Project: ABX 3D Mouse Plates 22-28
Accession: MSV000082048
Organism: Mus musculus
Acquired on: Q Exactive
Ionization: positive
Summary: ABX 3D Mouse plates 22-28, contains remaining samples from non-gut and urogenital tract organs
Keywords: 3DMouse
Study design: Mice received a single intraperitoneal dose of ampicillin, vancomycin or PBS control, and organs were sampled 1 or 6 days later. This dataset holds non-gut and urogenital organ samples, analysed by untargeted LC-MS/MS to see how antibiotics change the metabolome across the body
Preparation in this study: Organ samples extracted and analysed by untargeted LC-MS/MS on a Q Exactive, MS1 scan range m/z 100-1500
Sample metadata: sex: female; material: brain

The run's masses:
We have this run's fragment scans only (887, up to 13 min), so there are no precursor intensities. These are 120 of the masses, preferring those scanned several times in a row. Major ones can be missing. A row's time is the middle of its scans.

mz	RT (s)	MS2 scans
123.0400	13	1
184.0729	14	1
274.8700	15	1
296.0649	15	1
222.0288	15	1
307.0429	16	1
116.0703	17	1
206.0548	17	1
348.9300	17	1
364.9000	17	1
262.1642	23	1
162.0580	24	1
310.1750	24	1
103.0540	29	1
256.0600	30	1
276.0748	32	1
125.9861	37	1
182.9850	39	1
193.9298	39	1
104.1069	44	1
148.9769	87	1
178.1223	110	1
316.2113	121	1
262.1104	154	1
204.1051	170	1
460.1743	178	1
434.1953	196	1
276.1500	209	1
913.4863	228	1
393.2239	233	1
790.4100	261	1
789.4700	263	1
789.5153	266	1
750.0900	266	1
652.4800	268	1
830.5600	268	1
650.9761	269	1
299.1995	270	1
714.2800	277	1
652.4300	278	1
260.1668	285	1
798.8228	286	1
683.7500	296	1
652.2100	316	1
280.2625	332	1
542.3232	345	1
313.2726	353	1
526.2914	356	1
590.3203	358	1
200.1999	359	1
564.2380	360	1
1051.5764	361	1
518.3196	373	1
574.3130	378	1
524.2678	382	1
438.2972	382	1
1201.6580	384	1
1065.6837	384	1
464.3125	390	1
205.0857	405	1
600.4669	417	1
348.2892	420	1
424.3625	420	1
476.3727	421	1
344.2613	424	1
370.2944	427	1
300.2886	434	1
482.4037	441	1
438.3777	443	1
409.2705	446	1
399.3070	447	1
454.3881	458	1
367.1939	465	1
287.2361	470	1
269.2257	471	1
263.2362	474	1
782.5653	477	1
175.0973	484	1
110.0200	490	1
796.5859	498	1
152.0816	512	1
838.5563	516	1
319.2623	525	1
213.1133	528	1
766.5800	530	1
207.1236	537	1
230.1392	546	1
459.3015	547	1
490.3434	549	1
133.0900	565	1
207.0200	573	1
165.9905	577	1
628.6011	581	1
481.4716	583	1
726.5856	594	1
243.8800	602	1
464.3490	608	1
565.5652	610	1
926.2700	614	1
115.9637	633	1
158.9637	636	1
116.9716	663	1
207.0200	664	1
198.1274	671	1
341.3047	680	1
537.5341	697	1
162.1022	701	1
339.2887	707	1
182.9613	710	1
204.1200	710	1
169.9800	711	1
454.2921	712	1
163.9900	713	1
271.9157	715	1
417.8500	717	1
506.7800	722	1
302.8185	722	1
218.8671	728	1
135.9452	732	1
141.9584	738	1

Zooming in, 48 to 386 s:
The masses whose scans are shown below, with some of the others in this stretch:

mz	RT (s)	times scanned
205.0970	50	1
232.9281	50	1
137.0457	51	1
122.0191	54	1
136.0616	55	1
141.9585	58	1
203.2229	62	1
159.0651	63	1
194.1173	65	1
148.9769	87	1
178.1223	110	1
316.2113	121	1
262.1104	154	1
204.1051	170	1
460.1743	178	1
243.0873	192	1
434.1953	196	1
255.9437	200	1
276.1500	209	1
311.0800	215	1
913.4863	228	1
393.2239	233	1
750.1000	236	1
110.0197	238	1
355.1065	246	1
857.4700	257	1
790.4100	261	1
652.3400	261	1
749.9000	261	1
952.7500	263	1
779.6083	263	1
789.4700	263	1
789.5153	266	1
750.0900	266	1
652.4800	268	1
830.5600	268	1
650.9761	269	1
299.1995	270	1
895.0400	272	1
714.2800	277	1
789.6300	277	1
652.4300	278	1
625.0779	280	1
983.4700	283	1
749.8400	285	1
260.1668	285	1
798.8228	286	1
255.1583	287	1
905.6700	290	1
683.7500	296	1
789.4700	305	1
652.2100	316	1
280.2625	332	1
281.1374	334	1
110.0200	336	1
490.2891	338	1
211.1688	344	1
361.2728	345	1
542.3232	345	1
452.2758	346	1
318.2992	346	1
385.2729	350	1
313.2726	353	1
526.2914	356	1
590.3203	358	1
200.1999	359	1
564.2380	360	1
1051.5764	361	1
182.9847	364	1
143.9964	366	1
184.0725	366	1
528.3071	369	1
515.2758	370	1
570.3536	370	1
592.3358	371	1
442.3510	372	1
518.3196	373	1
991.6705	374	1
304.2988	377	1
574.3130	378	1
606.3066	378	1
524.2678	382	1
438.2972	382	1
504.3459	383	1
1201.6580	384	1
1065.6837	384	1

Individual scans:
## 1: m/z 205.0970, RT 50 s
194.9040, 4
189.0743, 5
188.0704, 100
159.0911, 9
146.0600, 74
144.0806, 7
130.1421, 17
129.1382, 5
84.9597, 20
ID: [M+H]+ of C11H12N2O2, probably Tryptophan, NC(Cc1c[nH]c2ccccc12)C(=O)O. Class: Indoles and derivatives.
Structure candidates for C11H12N2O2 [M+H]+, most likely first:
  Tryptophan, NC(Cc1c[nH]c2ccccc12)C(=O)O 81%
  something else 19%
Annotated peaks:
  144.0806 = C10H10N+ loss of CH3NO2
  146.0600 = C9H8NO+ loss of C2H5NO
  159.0911 = C10H11N2+ tryptophan immonium
  188.0704 = C11H10NO2+ loss of NH3

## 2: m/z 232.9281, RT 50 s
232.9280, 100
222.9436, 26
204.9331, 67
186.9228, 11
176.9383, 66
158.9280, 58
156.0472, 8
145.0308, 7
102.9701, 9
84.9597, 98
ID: Likely inorganic or metal-containing ion.

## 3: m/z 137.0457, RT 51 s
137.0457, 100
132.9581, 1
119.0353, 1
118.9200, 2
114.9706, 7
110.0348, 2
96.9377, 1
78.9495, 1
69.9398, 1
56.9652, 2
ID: C5H5N4O+; most likely C5H4N4O as [M+H]+. No structure assigned.

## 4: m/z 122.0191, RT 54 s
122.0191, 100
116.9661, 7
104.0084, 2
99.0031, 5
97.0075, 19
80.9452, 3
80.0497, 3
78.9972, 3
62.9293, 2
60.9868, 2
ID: Neutral losses: H2O to 104.0084.

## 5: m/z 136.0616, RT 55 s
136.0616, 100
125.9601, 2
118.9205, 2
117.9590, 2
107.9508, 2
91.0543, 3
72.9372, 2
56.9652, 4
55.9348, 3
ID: Likely inorganic or metal-containing ion.

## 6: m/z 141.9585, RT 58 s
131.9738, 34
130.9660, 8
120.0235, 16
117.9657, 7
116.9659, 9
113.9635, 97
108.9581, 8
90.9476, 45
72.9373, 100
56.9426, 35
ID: Likely inorganic or metal-containing ion.

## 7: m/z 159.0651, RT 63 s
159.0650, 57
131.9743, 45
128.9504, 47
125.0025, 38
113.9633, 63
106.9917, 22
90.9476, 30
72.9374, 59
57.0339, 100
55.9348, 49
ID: Ion formula probably C7H11O4+. A better scan would help confirm this. Some main peaks are unassigned, so the spectrum may be mixed.

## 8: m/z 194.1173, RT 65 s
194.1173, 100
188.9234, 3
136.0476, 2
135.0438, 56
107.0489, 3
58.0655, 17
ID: Tentatively (4-carboxyphenyl)methyl-trimethylazanium, C[N+](C)(C)Cc1ccc(C(=O)O)cc1 (C11H16NO2, [M]+).
Structure candidates for C11H16NO2 [M]+, most likely first:
  (4-carboxyphenyl)methyl-trimethylazanium, C[N+](C)(C)Cc1ccc(C(=O)O)cc1 58%
  (3-carboxyphenyl)methyl-trimethylazanium, C[N+](C)(C)Cc1cccc(C(=O)O)c1 6%
  something else 36%
Annotated peaks:
  58.0655 = C3H8N+
  107.0489 = C7H7O+ loss of C4H9NO
  135.0438 = C8H7O2+ loss of C3H9N
  194.1173 = C11H16NO2+ precursor

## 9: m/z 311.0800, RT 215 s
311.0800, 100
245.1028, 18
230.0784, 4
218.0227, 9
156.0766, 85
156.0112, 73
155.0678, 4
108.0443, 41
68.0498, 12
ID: [M+H]+, C12H14N4O4S, COc1cc(NS(=O)(=O)c2ccc(N)cc2)nc(OC)n1, Sulfadimethoxine [level 2].
Annotated peaks:
  108.0443 = C6H6NO+
  156.0112 = C6H6NO2S+
  156.0766 = C6H10N3O2+
  218.0227 = C6H8N3O4S+ loss of C6H7N
  245.1028 = C12H13N4O2+ loss of H2O2S
  311.0800 = C12H15N4O4S+ precursor

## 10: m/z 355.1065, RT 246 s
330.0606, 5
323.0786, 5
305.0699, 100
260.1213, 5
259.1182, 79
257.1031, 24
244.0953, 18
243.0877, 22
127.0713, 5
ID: C14H19N4O5S+; most likely C14H18N4O5S as [M+H]+. No structure assigned.
Annotated peaks:
  243.0877 = C12H11N4O2+
  244.0953 = C12H12N4O2+•
  257.1031 = C13H13N4O2+
  259.1182 = C13H15N4O2+ loss of CH4O3S
  305.0699 = C13H13N4O3S+

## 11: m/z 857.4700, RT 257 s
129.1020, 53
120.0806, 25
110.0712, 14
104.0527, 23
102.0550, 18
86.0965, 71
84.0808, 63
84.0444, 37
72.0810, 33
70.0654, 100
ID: Fragments with one fitting formula: 129.1020 C6H13N2O+, 120.0806 C8H10N+, 110.0712 C5H8N3+, 102.0550 C4H8NO2+, 86.0965 C5H12N+, 84.0808 C5H10N+, 84.0444 C4H6NO+, 72.0810 C4H10N+, 70.0654 C4H8N+. Often a marker: 120.0806 (phenylalanine immonium), 86.0965 (leucine or isoleucine immonium), 84.0808 (lysine or pipecolate immonium); isomers are possible.

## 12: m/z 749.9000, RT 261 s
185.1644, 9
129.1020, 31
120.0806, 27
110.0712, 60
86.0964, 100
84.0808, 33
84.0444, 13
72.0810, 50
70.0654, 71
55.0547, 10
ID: Fragments with one fitting formula: 129.1020 C6H13N2O+, 120.0806 C8H10N+, 110.0712 C5H8N3+, 86.0964 C5H12N+, 84.0808 C5H10N+, 84.0444 C4H6NO+, 72.0810 C4H10N+, 70.0654 C4H8N+, 55.0547 C4H7+. Often a marker: 120.0806 (phenylalanine immonium), 110.0712 (histidine immonium), 86.0964 (leucine or isoleucine immonium); isomers are possible.

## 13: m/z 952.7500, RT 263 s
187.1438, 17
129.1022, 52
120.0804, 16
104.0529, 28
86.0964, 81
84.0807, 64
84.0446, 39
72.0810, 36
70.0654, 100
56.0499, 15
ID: Fragments with one fitting formula: 129.1022 C6H13N2O+, 120.0804 C8H10N+, 86.0964 C5H12N+, 84.0807 C5H10N+, 84.0446 C4H6NO+, 72.0810 C4H10N+, 70.0654 C4H8N+, 56.0499 C3H6N+. Often a marker: 120.0804 (phenylalanine immonium), 86.0964 (leucine or isoleucine immonium), 84.0807 (lysine or pipecolate immonium); isomers are possible.

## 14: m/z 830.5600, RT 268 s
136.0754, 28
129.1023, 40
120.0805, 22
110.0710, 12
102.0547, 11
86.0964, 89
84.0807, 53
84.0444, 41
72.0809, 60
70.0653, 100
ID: Fragments with one fitting formula: 136.0754 C8H10NO+, 129.1023 C6H13N2O+, 120.0805 C8H10N+, 110.0710 C5H8N3+, 102.0547 C4H8NO2+, 86.0964 C5H12N+, 84.0807 C5H10N+, 84.0444 C4H6NO+, 72.0809 C4H10N+, 70.0653 C4H8N+. Often a marker: 136.0754 (tyrosine immonium), 120.0805 (phenylalanine immonium), 86.0964 (leucine or isoleucine immonium); isomers are possible.

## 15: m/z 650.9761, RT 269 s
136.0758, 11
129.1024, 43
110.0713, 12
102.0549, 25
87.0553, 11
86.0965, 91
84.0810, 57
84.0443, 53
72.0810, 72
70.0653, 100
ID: Fragments with one fitting formula: 136.0758 C8H10NO+, 129.1024 C6H13N2O+, 110.0713 C5H8N3+, 102.0549 C4H8NO2+, 87.0553 C3H7N2O+, 86.0965 C5H12N+, 84.0810 C5H10N+, 84.0443 C4H6NO+, 72.0810 C4H10N+, 70.0653 C4H8N+. Often a marker: 86.0965 (leucine or isoleucine immonium), 84.0810 (lysine or pipecolate immonium), 84.0443 (glutamate or glutamine fragment); isomers are possible.

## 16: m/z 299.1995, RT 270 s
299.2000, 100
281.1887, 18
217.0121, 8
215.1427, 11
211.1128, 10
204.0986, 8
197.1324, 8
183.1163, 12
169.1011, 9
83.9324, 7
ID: Ion formula C20H27O2+; adduct and structure open.
Structure candidates for C20H26O2 [M+H]+, most likely first:
  CC1=CC23CCC4C(C)(C)CCC(=O)C4(C)C2=CC(=O)C1C3 6%
  CC1=CCC2C1(C)CC=C1C=C3CCC(O)CC34CCC12O4 4%
  C=Cc1c(C)ccc2c1CC(O)C1C(C)(C)CCC(=O)C21C (in silico) 3%
  something else 87%
Annotated peaks:
  169.1011 = C13H13+
  183.1163 = C14H15+
  197.1324 = C15H17+
  215.1427 = C15H19O+ loss of C5H8O
  281.1887 = C20H25O+ loss of H2O
  299.2000 = C20H27O2+ precursor

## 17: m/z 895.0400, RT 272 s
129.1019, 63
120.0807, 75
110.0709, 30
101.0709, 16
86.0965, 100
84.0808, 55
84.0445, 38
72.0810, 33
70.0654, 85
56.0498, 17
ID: Fragments with one fitting formula: 129.1019 C6H13N2O+, 120.0807 C8H10N+, 110.0709 C5H8N3+, 101.0709 C4H9N2O+, 86.0965 C5H12N+, 84.0808 C5H10N+, 84.0445 C4H6NO+, 72.0810 C4H10N+, 70.0654 C4H8N+, 56.0498 C3H6N+. Often a marker: 120.0807 (phenylalanine immonium), 110.0709 (histidine immonium), 86.0965 (leucine or isoleucine immonium); isomers are possible.

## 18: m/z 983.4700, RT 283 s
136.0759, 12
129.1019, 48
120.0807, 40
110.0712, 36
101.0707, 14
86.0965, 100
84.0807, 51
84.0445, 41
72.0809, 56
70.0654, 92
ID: Fragments with one fitting formula: 136.0759 C8H10NO+, 129.1019 C6H13N2O+, 120.0807 C8H10N+, 110.0712 C5H8N3+, 101.0707 C4H9N2O+, 86.0965 C5H12N+, 84.0807 C5H10N+, 84.0445 C4H6NO+, 72.0809 C4H10N+, 70.0654 C4H8N+. Often a marker: 120.0807 (phenylalanine immonium), 110.0712 (histidine immonium), 86.0965 (leucine or isoleucine immonium); isomers are possible.

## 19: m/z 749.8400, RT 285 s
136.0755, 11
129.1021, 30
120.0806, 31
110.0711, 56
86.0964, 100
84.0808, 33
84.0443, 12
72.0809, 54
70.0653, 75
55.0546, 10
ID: Fragments with one fitting formula: 136.0755 C8H10NO+, 129.1021 C6H13N2O+, 120.0806 C8H10N+, 110.0711 C5H8N3+, 86.0964 C5H12N+, 84.0808 C5H10N+, 84.0443 C4H6NO+, 72.0809 C4H10N+, 70.0653 C4H8N+, 55.0546 C4H7+. Often a marker: 120.0806 (phenylalanine immonium), 110.0711 (histidine immonium), 86.0964 (leucine or isoleucine immonium); isomers are possible.

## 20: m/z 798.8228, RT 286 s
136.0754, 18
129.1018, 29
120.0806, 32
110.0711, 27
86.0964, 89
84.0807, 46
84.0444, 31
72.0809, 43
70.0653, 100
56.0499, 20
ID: Fragments with one fitting formula: 136.0754 C8H10NO+, 129.1018 C6H13N2O+, 120.0806 C8H10N+, 110.0711 C5H8N3+, 86.0964 C5H12N+, 84.0807 C5H10N+, 84.0444 C4H6NO+, 72.0809 C4H10N+, 70.0653 C4H8N+, 56.0499 C3H6N+. Often a marker: 136.0754 (tyrosine immonium), 120.0806 (phenylalanine immonium), 110.0711 (histidine immonium); isomers are possible.

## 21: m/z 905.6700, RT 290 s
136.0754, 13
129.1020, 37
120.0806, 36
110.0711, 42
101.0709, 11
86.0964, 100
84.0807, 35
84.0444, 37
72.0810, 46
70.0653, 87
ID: Fragments with one fitting formula: 136.0754 C8H10NO+, 129.1020 C6H13N2O+, 120.0806 C8H10N+, 110.0711 C5H8N3+, 101.0709 C4H9N2O+, 86.0964 C5H12N+, 84.0807 C5H10N+, 84.0444 C4H6NO+, 72.0810 C4H10N+, 70.0653 C4H8N+. Often a marker: 120.0806 (phenylalanine immonium), 110.0711 (histidine immonium), 86.0964 (leucine or isoleucine immonium); isomers are possible.

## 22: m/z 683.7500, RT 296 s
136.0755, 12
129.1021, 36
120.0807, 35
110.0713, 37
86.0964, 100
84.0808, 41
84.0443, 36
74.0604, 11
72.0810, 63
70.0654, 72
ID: Fragments with one fitting formula: 136.0755 C8H10NO+, 129.1021 C6H13N2O+, 120.0807 C8H10N+, 110.0713 C5H8N3+, 86.0964 C5H12N+, 84.0808 C5H10N+, 84.0443 C4H6NO+, 74.0604 C3H8NO+, 72.0810 C4H10N+, 70.0654 C4H8N+. Often a marker: 120.0807 (phenylalanine immonium), 110.0713 (histidine immonium), 86.0964 (leucine or isoleucine immonium); isomers are possible.

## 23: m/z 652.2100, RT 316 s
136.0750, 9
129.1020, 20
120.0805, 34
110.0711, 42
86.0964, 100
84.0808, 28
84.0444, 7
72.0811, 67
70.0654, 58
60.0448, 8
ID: Fragments with one fitting formula: 129.1020 C6H13N2O+, 120.0805 C8H10N+, 110.0711 C5H8N3+, 86.0964 C5H12N+, 84.0808 C5H10N+, 84.0444 C4H6NO+, 72.0811 C4H10N+, 70.0654 C4H8N+, 60.0448 C2H6NO+. Often a marker: 120.0805 (phenylalanine immonium), 110.0711 (histidine immonium), 86.0964 (leucine or isoleucine immonium); isomers are possible.

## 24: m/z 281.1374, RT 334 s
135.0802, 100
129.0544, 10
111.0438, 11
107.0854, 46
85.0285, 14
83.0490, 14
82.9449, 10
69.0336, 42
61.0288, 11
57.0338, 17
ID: Ion formula C15H21O5+; adduct and structure open.
Structure candidates for C15H22O6 [M+H-H2O]+, most likely first:
  Cc1ccc(C2OC(CO)C(O)C(C(O)CO)O2)cc1C 27%
  Cc1ccc(C2OCC(O)C(C(O)C(O)CO)O2)cc1C 9%
  Cc1ccc(C2OCC(O)C(C(O)C(O)CO)O2)c(C)c1 7%
  something else 57%
Annotated peaks:
  57.0338 = C3H5O+
  61.0288 = C2H5O2+
  69.0336 = C4H5O+
  83.0490 = C5H7O+
  85.0285 = C4H5O2+
  107.0854 = C8H11+
  111.0438 = C6H7O2+
  129.0544 = C6H9O3+
  135.0802 = C9H11O+

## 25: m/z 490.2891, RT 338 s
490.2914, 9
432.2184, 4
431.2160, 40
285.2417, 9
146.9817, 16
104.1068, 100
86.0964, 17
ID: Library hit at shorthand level: LPC 14:0 | C22H46NO7P | [M+Na]+. The spectrum gives chain length, not branching or attachment site.
Annotated peaks:
  86.0964 = C5H12N+
  104.1068 = C5H14NO+
  146.9817 = C2H5NaO4P+
  285.2417 = C17H33O3+
  431.2160 = C19H37NaO7P+ loss of C3H9N
  490.2914 = C22H46NNaO7P+ precursor

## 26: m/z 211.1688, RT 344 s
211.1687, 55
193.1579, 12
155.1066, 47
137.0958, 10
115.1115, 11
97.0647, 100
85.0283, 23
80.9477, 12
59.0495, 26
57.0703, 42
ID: Ion formula C13H23O2+; adduct and structure open. Class: Organooxygen compounds.
Annotated peaks:
  57.0703 = C4H9+
  59.0495 = C3H7O+
  85.0283 = C4H5O2+
  97.0647 = C6H9O+
  115.1115 = C7H15O+ loss of C6H8O
  137.0958 = C9H13O+ loss of C4H10O
  155.1066 = C9H15O2+ loss of C4H8
  193.1579 = C13H21O+ loss of H2O
  211.1687 = C13H23O2+ precursor

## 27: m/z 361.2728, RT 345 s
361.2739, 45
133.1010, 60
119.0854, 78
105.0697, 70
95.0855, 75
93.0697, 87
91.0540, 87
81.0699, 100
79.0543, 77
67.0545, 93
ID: Ion formula C23H37O3+; adduct and structure open.
Annotated peaks:
  67.0545 = C5H7+
  79.0543 = C6H7+
  81.0699 = C6H9+
  91.0540 = C7H7+
  93.0697 = C7H9+
  95.0855 = C7H11+
  105.0697 = C8H9+
  119.0854 = C9H11+
  133.1010 = C10H13+
  361.2739 = C23H37O3+ precursor

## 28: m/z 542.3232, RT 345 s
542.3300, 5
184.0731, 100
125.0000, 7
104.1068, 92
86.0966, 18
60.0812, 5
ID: LPC 20:5, C28H48NO7P, [M+H]+; lysophosphatidylcholine by its class-specific fragments.
Annotated peaks:
  60.0812 = C3H10N+
  86.0966 = C5H12N+
  104.1068 = C5H14NO+
  125.0000 = C2H6O4P+
  184.0731 = C5H15NO4P+

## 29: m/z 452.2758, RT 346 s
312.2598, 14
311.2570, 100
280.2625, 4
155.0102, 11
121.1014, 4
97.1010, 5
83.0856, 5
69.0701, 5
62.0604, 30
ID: Level 3: LPE 16:1 | C21H42NO7P | [M+H]+.
Annotated peaks:
  62.0604 = C2H8NO+
  69.0701 = C5H9+
  83.0856 = C6H11+
  97.1010 = C7H13+
  121.1014 = C9H13+
  155.0102 = C3H8O5P+
  280.2625 = C18H34NO+
  311.2570 = C19H35O3+

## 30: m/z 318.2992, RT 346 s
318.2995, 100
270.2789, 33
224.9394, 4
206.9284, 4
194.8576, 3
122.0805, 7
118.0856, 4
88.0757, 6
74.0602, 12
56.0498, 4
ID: Ion formula C18H40NO3+; adduct and structure open.
Structure candidates for C18H39NO3 [M+H]+, most likely first:
  N,N-bis(2-hydroxyethyl)tetradecan-1-amine oxide, CCCCCCCCCCCCCC[N+]([O-])(CCO)CCO 27%
  something else 73%
Annotated peaks:
  56.0498 = C3H6N+
  74.0602 = C3H8NO+
  88.0757 = C4H10NO+
  118.0856 = C5H12NO2+
  122.0805 = C4H12NO3+
  270.2789 = C17H36NO+ loss of CH4O2
  318.2995 = C18H40NO3+ precursor

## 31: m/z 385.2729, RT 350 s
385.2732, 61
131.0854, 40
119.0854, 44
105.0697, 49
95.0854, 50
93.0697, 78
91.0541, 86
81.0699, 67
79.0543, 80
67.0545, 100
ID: Ion formula C25H37O3+; adduct and structure open.
Annotated peaks:
  67.0545 = C5H7+
  79.0543 = C6H7+
  81.0699 = C6H9+
  91.0541 = C7H7+
  93.0697 = C7H9+
  95.0854 = C7H11+
  105.0697 = C8H9+
  119.0854 = C9H11+
  131.0854 = C10H11+
  385.2732 = C25H37O3+ precursor

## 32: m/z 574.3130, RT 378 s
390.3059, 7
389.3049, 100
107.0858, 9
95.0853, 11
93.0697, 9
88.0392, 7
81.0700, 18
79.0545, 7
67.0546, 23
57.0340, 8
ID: Ion formula C28H49NO9P+; adduct and structure open. Class: Glycerophospholipids.
Annotated peaks:
  57.0340 = C3H5O+
  67.0546 = C5H7+
  79.0545 = C6H7+
  81.0700 = C6H9+
  88.0392 = C3H6NO2+
  93.0697 = C7H9+
  95.0853 = C7H11+
  107.0858 = C8H11+
  389.3049 = C25H41O3+

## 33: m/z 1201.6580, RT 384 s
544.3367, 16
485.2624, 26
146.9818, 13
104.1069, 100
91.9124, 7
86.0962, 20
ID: Fragments with one fitting formula: 104.1069 C5H14NO+, 86.0962 C5H12N+. Often a marker: 104.1069 (choline), 86.0962 (leucine or isoleucine immonium); isomers are possible.

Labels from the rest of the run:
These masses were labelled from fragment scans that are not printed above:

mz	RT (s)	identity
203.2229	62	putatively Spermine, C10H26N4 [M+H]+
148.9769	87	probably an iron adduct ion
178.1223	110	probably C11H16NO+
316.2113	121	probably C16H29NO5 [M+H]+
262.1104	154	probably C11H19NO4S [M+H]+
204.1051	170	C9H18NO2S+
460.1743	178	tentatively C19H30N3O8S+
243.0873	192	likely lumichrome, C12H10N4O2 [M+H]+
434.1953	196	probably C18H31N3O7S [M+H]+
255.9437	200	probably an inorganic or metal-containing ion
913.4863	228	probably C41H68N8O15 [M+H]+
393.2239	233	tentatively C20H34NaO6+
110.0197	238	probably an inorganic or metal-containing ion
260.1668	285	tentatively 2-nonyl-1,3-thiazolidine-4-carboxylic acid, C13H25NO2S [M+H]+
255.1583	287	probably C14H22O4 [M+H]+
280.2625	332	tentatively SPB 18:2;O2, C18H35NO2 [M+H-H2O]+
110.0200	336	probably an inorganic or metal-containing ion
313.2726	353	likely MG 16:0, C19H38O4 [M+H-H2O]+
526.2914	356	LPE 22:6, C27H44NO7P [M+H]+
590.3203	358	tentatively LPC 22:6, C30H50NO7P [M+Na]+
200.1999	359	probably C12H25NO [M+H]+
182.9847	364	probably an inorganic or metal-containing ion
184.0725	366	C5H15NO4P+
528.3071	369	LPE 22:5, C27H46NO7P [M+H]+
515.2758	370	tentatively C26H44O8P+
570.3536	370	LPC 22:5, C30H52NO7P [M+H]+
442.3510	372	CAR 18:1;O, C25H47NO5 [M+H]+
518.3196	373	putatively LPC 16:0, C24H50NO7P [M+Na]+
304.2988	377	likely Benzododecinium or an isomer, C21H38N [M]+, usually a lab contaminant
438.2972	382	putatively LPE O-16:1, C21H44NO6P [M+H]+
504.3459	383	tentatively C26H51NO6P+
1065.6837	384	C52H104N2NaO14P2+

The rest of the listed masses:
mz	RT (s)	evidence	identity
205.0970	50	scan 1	likely Tryptophan, C11H12N2O2 [M+H]+
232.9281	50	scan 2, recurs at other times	probably an inorganic or metal-containing ion (perhaps background, or a peak's tail)
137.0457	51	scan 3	probably C5H4N4O [M+H]+
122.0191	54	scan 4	unknown
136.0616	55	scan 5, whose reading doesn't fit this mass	unknown
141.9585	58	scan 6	probably an inorganic or metal-containing ion
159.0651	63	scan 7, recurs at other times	tentatively C7H11O4+ (the spectrum may be mixed) (perhaps background, or a peak's tail)
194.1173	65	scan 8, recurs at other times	tentatively (4-carboxyphenyl)methyl-trimethylazanium, C11H16NO2 [M]+, usually a lab contaminant (perhaps background, or a peak's tail)
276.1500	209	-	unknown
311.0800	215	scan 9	putatively Sulfadimethoxine, C12H14N4O4S [M+H]+, often an added standard
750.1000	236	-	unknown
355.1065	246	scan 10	probably C14H18N4O5S [M+H]+
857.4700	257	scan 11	unknown
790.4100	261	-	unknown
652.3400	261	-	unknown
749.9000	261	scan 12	unknown
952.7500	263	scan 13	unknown
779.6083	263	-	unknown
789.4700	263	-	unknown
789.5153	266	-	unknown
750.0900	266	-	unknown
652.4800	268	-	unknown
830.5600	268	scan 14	unknown
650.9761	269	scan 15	unknown
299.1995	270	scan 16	C20H27O2+
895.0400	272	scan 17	unknown
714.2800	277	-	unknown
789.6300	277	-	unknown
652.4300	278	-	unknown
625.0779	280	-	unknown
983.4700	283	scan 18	unknown
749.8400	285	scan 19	unknown
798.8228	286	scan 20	unknown
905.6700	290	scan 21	unknown
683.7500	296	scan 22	unknown
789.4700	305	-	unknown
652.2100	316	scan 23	unknown
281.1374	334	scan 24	C15H21O5+
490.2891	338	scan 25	putatively LPC 14:0, C22H46NO7P [M+Na]+
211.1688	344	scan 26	C13H23O2+
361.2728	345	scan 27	C23H37O3+
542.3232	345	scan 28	LPC 20:5, C28H48NO7P [M+H]+
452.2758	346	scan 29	LPE 16:1, C21H42NO7P [M+H]+
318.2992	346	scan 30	C18H40NO3+
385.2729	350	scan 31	C25H37O3+
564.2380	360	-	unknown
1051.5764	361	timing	probably [2M+H]+ of the molecule that gives 526.2914 (LPE 22:6)
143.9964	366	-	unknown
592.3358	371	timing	probably [M+Na]+ of the molecule that gives 570.3536 (LPC 22:5)
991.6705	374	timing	probably [2M+H]+ of the molecule that gives 518.3196 (putatively LPC 16:0)
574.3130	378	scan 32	C28H49NO9P+
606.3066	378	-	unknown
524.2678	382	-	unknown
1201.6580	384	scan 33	unknown

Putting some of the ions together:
- At 356 s, 2 masses probably come from one molecule, LPE 22:6 (C27H44NO7P): 526.2914 [M+H]+ and 1051.5764 [2M+H]+.
- At 370 s, 2 masses probably come from one molecule, LPC 22:5 (C30H52NO7P): 570.3536 [M+H]+ and 592.3358 [M+Na]+.
- At 373 s, 2 masses probably come from one molecule, putatively LPC 16:0 (C24H50NO7P): 518.3196 [M+Na]+ and 991.6705 [2M+H]+.